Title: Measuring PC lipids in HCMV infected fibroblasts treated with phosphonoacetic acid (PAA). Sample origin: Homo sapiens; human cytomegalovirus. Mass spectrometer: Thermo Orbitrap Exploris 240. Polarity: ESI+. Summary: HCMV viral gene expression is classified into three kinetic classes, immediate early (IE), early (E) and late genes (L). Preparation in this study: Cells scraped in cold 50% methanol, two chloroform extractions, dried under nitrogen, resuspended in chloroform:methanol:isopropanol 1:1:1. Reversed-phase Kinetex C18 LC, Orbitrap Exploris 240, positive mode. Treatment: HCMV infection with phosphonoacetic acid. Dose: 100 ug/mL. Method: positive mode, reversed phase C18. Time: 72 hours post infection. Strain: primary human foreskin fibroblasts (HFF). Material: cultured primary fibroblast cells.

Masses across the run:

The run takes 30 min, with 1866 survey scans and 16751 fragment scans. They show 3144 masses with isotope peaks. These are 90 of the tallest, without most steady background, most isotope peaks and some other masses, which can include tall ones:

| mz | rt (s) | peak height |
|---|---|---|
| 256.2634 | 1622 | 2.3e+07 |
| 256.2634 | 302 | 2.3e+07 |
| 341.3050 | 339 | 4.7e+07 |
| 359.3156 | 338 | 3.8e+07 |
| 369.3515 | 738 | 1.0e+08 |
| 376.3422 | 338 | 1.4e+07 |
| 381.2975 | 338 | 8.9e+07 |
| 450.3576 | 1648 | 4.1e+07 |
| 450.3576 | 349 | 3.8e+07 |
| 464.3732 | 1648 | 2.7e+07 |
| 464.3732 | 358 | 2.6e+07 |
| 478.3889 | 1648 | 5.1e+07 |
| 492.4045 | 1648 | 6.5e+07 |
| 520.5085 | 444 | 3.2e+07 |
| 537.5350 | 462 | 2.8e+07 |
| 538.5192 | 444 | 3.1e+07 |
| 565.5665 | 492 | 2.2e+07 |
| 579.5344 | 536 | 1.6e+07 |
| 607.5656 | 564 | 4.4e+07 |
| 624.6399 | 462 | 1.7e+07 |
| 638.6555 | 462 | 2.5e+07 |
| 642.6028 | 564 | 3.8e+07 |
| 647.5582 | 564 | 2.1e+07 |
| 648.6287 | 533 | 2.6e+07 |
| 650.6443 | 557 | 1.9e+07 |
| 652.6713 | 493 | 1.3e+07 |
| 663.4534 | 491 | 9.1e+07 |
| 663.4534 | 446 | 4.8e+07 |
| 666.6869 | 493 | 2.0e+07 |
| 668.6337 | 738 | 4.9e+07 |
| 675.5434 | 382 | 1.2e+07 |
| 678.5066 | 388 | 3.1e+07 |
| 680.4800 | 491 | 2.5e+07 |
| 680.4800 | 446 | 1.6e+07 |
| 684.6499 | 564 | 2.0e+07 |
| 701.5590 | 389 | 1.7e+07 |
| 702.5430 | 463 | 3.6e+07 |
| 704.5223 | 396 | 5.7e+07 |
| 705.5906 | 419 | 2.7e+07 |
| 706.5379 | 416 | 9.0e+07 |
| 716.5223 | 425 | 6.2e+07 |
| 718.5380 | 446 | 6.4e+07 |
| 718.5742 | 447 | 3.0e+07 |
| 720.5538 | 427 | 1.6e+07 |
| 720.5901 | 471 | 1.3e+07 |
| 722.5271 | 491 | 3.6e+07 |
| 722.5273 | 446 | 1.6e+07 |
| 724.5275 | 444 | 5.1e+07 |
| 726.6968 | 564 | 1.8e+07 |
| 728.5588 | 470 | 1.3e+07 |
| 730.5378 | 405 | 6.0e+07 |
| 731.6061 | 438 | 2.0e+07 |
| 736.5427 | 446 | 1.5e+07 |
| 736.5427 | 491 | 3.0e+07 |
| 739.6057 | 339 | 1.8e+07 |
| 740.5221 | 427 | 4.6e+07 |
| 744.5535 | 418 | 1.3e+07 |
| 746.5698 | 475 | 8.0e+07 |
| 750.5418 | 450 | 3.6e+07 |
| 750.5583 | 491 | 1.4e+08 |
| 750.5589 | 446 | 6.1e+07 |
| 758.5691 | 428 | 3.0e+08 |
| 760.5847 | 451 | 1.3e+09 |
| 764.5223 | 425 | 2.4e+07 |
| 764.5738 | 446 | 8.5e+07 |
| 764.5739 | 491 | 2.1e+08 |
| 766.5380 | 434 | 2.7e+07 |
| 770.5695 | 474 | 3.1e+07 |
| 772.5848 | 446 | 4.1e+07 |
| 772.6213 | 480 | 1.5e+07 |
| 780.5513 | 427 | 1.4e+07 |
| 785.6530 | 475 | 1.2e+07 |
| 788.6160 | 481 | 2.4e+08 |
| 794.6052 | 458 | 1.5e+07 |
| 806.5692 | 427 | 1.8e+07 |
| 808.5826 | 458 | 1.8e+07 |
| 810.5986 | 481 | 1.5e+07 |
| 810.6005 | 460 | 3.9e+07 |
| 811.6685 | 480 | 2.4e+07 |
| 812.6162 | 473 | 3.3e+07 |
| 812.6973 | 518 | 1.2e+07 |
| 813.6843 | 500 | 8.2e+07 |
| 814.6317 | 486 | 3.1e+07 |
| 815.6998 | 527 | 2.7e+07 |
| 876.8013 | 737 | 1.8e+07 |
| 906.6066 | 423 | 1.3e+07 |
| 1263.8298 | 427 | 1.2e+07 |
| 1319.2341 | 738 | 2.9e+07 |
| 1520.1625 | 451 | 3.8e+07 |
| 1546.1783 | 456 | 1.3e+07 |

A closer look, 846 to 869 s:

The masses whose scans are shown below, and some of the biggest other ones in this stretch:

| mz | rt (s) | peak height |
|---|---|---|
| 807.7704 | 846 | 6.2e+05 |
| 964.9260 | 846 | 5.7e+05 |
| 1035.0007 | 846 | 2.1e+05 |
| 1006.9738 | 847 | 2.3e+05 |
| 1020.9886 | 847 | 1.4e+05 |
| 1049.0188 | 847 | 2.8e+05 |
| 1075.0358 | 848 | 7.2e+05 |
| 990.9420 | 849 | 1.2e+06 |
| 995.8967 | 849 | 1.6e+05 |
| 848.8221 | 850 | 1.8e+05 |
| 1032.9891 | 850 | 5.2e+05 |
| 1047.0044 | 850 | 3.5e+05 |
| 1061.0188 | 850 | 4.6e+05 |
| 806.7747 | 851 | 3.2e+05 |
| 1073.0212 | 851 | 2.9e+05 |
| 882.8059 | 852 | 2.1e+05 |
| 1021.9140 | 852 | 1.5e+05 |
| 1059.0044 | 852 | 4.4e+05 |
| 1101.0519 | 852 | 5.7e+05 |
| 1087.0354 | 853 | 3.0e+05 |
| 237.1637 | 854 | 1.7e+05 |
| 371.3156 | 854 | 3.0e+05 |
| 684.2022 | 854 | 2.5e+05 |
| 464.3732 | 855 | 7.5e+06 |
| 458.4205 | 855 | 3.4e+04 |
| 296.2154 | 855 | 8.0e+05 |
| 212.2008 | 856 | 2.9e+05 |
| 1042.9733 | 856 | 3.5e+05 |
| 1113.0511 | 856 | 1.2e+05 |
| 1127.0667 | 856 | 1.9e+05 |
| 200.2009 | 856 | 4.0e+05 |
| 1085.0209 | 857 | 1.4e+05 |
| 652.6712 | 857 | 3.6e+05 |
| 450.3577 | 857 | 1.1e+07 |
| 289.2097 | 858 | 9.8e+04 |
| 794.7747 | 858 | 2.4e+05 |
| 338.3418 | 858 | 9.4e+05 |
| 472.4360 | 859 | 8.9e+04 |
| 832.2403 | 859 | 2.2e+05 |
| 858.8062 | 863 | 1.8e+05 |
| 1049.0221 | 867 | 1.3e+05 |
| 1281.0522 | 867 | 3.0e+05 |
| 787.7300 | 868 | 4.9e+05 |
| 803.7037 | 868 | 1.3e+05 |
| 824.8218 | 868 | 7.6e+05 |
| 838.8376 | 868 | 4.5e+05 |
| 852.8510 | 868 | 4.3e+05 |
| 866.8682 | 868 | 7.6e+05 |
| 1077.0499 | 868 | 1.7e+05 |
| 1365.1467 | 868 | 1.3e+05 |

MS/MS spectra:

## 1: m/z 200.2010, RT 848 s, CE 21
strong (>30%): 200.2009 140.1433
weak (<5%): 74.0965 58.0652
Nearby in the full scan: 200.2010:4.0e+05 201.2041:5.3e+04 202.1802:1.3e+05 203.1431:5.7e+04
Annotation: The ion is C12H26NO+.
Annotated peaks:
m/z 140.1433 C9H18N+ loss of C3H8O
m/z 200.2009 C12H26NO+ precursor

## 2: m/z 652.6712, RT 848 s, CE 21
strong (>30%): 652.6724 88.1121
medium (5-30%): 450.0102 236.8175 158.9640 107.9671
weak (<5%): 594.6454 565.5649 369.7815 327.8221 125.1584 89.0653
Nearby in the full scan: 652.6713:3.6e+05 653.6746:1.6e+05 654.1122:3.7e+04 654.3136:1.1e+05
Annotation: Ranked ion formulas (unconfirmed): C41H86N3O2+, score 0.25.

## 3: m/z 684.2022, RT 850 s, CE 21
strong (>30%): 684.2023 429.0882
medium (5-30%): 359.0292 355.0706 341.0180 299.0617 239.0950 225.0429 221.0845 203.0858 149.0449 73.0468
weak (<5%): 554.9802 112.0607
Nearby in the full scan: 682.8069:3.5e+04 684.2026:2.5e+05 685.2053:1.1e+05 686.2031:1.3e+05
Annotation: Likely siloxane background ion.

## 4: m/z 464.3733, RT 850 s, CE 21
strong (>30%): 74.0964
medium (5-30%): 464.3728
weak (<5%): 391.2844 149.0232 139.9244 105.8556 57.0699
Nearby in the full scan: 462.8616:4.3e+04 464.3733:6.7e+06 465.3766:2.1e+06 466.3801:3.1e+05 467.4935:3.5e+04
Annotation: Ion formula probably C28H50NO4+.
Annotated peaks:
m/z 74.0964 C4H12N+
m/z 464.3728 C28H50NO4+ precursor

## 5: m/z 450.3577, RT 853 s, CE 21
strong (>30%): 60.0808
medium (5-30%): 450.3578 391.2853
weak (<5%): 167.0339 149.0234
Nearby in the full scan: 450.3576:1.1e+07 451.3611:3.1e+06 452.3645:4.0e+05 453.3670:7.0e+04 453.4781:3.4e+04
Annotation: The ion is C27H48NO4+.
Annotated peaks:
m/z 60.0808 C3H10N+
m/z 149.0234 C8H5O3+
m/z 391.2853 C24H39O4+ loss of C3H9N
m/z 450.3578 C27H48NO4+ precursor

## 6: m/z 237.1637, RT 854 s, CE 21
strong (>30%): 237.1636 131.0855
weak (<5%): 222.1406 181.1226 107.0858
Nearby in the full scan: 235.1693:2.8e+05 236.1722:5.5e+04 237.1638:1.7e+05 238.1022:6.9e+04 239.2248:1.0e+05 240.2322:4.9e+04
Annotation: The ion is C18H21+.
Annotated peaks:
m/z 107.0858 C8H11+
m/z 131.0855 C10H11+
m/z 222.1406 C17H18+•
m/z 237.1636 C18H21+ precursor
Candidates, with the chance of each:
1,1-bis(3,5-dimethylphenyl)ethanol, Cc1cc(C)cc(C(C)(O)c2cc(C)cc(C)c2)c1 as [M+H-H2O]+, p=0.08
4-[1-(3,4-dimethylphenyl)ethenyl]-1,2-dimethylbenzene, C=C(c1ccc(C)c(C)c1)c1ccc(C)c(C)c1 as [M+H]+, p=0.05
1-[1-(3,5-dimethylphenyl)ethenyl]-3,5-dimethylbenzene, C=C(c1cc(C)cc(C)c1)c1cc(C)cc(C)c1 as [M+H]+, p=0.04
1,1-bis(2,5-dimethylphenyl)ethanol, Cc1ccc(C)c(C(C)(O)c2cc(C)ccc2C)c1 as [M+H-H2O]+, p=0.03
none of these, p=0.80

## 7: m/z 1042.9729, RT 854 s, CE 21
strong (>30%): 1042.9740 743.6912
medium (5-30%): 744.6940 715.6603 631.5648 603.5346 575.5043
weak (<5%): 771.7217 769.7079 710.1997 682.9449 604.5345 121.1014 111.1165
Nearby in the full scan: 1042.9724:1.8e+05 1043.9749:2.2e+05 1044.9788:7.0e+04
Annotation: Ion C67H128NO6+, likely [M+NH4]+ of C67H124O6; structure open. Class: Glycerolipids.
Annotated peaks:
m/z 111.1165 C8H15+
m/z 121.1014 C9H13+
m/z 575.5043 C37H67O4+
m/z 603.5346 C39H71O4+
m/z 631.5648 C41H75O4+
m/z 715.6603 C47H87O4+
m/z 743.6912 C49H91O4+
m/z 769.7079 C51H93O4+
m/z 771.7217 C51H95O4+
m/z 1042.9740 C67H128NO6+ precursor

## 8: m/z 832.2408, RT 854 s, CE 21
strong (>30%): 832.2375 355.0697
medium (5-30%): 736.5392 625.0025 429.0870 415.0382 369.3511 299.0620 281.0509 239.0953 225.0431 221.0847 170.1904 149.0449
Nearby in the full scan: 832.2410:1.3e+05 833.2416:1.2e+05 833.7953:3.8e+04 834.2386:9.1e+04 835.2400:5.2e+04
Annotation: No confident match or formula.

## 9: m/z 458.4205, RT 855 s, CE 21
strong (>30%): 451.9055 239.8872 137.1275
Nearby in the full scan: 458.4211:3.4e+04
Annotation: Ion formula probably C27H56NO4+. A better scan would help confirm this. Much of the strong signal is not assigned to this ion.

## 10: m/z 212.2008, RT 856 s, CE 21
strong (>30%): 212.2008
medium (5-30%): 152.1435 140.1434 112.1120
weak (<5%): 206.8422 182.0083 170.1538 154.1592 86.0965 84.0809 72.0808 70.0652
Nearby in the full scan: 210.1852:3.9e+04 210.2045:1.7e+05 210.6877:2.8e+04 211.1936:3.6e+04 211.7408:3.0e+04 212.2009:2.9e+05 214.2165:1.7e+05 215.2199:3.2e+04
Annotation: The ion is C13H26NO+.
Annotated peaks:
m/z 70.0652 C4H8N+
m/z 72.0808 C4H10N+
m/z 84.0809 C5H10N+
m/z 86.0965 C5H12N+
m/z 112.1120 C7H14N+
m/z 140.1434 C9H18N+ loss of C4H8O
m/z 152.1435 C10H18N+ loss of C3H8O
m/z 154.1592 C10H20N+ loss of C3H6O
m/z 170.1538 C10H20NO+ loss of C3H6
m/z 212.2008 C13H26NO+ precursor

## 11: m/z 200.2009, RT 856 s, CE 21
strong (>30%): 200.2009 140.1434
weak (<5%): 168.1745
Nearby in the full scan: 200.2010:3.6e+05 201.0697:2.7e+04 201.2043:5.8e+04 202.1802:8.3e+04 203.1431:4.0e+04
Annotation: Ion C12H26NO+, likely [M+H]+ of C12H25NO; structure open.
Annotated peaks:
m/z 140.1434 C9H18N+ loss of C3H8O
m/z 200.2009 C12H26NO+ precursor

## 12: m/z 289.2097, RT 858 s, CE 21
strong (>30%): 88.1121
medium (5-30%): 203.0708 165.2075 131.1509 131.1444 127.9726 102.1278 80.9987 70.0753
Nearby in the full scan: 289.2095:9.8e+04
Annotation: Not annotated.

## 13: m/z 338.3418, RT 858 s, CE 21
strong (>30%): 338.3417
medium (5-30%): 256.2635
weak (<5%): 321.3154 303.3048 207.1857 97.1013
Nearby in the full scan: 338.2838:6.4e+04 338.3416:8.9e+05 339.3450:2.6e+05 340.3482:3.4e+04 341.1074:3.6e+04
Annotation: The ion is C22H44NO+.
Annotated peaks:
m/z 97.1013 C7H13+
m/z 256.2635 C16H34NO+ loss of C6H10
m/z 303.3048 C22H39+ loss of H2O + NH3
m/z 321.3154 C22H41O+ loss of NH3
m/z 338.3417 C22H44NO+ precursor

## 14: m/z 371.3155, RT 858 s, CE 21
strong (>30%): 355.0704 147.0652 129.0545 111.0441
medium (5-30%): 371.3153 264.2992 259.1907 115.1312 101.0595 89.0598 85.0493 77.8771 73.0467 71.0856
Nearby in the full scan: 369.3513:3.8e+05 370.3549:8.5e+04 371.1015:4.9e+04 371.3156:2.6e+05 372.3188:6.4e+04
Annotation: C22H42O4, [M+H]+: Di(2-ethylhexyl) adipate or an isomer (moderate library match). C(C)C(CCCC)COC(=O)CCCCC(=O)OCC(CC)CCCC. Belongs to Lipids and lipid-like molecules / Fatty Acyls.
Annotated peaks:
m/z 71.0856 C5H11+
m/z 101.0595 C5H9O2+
m/z 111.0441 C6H7O2+
m/z 129.0545 C6H9O3+
m/z 147.0652 C6H11O4+
m/z 259.1907 C14H27O4+
m/z 371.3153 C22H43O4+ precursor

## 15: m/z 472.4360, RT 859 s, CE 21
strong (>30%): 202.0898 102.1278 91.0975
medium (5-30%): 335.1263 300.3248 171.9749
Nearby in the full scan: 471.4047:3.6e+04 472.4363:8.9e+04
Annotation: Ion formula probably C28H58NO4+. Much of the strong signal is not assigned to this ion.

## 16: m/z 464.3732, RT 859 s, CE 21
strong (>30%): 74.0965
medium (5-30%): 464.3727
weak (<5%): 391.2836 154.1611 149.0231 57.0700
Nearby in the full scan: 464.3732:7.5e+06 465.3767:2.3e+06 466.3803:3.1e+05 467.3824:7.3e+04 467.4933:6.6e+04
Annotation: Ion formula probably C28H50NO4+.
Annotated peaks:
m/z 74.0965 C4H12N+
m/z 464.3727 C28H50NO4+ precursor

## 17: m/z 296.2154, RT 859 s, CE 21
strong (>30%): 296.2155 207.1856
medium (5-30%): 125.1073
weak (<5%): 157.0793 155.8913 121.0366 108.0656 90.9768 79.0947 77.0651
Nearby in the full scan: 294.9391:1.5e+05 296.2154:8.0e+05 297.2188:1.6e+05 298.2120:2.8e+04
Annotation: Ion formula probably C16H30N3S+.
Annotated peaks:
m/z 125.1073 C7H13N2+
m/z 207.1856 C13H23N2+ loss of C3H7NS
m/z 296.2155 C16H30N3S+ precursor

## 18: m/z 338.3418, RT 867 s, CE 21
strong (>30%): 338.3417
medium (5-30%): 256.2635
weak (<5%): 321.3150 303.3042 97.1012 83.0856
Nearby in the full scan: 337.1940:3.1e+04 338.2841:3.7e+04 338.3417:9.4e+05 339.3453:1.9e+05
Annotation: Ion C22H44NO+, likely [M+H]+ of C22H43NO; structure open.
Annotated peaks:
m/z 83.0856 C6H11+
m/z 97.1012 C7H13+
m/z 256.2635 C16H34NO+ loss of C6H10
m/z 303.3042 C22H39+ loss of H2O + NH3
m/z 321.3150 C22H41O+ loss of NH3
m/z 338.3417 C22H44NO+ precursor
Candidates for C22H43NO [M+H]+, with the chance of each:
N-cyclohexylhexadecanamide, CCCCCCCCCCCCCCCC(=O)NC1CCCCC1, p=0.11
none of these, p=0.89

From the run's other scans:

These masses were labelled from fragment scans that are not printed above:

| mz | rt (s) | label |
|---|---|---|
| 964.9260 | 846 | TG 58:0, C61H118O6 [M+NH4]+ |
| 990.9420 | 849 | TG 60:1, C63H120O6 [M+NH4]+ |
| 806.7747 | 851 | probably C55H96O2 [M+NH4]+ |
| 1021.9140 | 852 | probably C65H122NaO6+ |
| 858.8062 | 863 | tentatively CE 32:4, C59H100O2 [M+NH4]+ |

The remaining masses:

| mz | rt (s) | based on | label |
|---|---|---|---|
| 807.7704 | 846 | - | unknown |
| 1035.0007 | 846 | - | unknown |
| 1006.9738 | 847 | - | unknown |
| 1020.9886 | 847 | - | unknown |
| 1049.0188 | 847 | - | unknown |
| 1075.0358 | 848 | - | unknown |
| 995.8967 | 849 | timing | probably [M+Na]+ of the molecule that gives 990.9420 (TG 60:1) |
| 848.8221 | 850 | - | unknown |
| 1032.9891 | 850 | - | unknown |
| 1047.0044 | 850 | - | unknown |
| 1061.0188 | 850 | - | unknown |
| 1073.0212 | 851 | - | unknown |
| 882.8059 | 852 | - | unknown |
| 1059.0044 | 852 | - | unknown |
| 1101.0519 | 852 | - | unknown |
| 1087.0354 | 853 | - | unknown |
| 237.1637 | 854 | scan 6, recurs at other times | C18H21+ (perhaps background, or a peak's tail) |
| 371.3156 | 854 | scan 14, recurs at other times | tentatively Di(2-ethylhexyl) adipate or an isomer, C22H42O4 [M+H]+, usually a lab contaminant (perhaps background, or a peak's tail) |
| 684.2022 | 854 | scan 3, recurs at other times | probably a siloxane background ion (perhaps background, or a peak's tail) |
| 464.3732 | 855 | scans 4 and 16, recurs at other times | tentatively C28H50NO4+ (perhaps background, or a peak's tail) |
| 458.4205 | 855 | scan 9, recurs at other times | tentatively C27H56NO4+ (the spectrum may be mixed) (perhaps background, or a peak's tail) |
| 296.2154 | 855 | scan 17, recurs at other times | tentatively C16H30N3S+ (perhaps background, or a peak's tail) |
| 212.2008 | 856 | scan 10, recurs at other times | C13H26NO+ (perhaps background, or a peak's tail) |
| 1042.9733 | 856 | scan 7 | probably C67H124O6 [M+NH4]+ |
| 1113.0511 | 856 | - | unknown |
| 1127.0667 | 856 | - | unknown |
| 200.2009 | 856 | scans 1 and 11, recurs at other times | probably C12H25NO [M+H]+ (perhaps background, or a peak's tail) |
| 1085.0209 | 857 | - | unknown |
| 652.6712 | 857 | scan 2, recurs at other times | unknown (perhaps background, or a peak's tail) |
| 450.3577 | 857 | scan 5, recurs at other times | C27H48NO4+ (perhaps background, or a peak's tail) |
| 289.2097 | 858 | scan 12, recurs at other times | unknown (perhaps background, or a peak's tail) |
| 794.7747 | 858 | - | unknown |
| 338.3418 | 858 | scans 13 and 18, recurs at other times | probably C22H43NO [M+H]+ (perhaps background, or a peak's tail) |
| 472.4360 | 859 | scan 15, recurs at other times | tentatively C28H58NO4+ (the spectrum may be mixed) (perhaps background, or a peak's tail) |
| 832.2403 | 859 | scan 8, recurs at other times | unknown (perhaps background, or a peak's tail) |
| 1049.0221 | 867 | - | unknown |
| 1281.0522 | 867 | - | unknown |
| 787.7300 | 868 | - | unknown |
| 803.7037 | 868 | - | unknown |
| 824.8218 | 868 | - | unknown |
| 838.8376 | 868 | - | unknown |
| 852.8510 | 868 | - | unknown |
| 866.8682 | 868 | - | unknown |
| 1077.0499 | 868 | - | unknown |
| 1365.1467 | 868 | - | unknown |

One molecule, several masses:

- At 849 s, 2 masses probably come from one molecule, TG 60:1 (C63H120O6): 990.9420 [M+NH4]+ and 995.8967 [M+Na]+.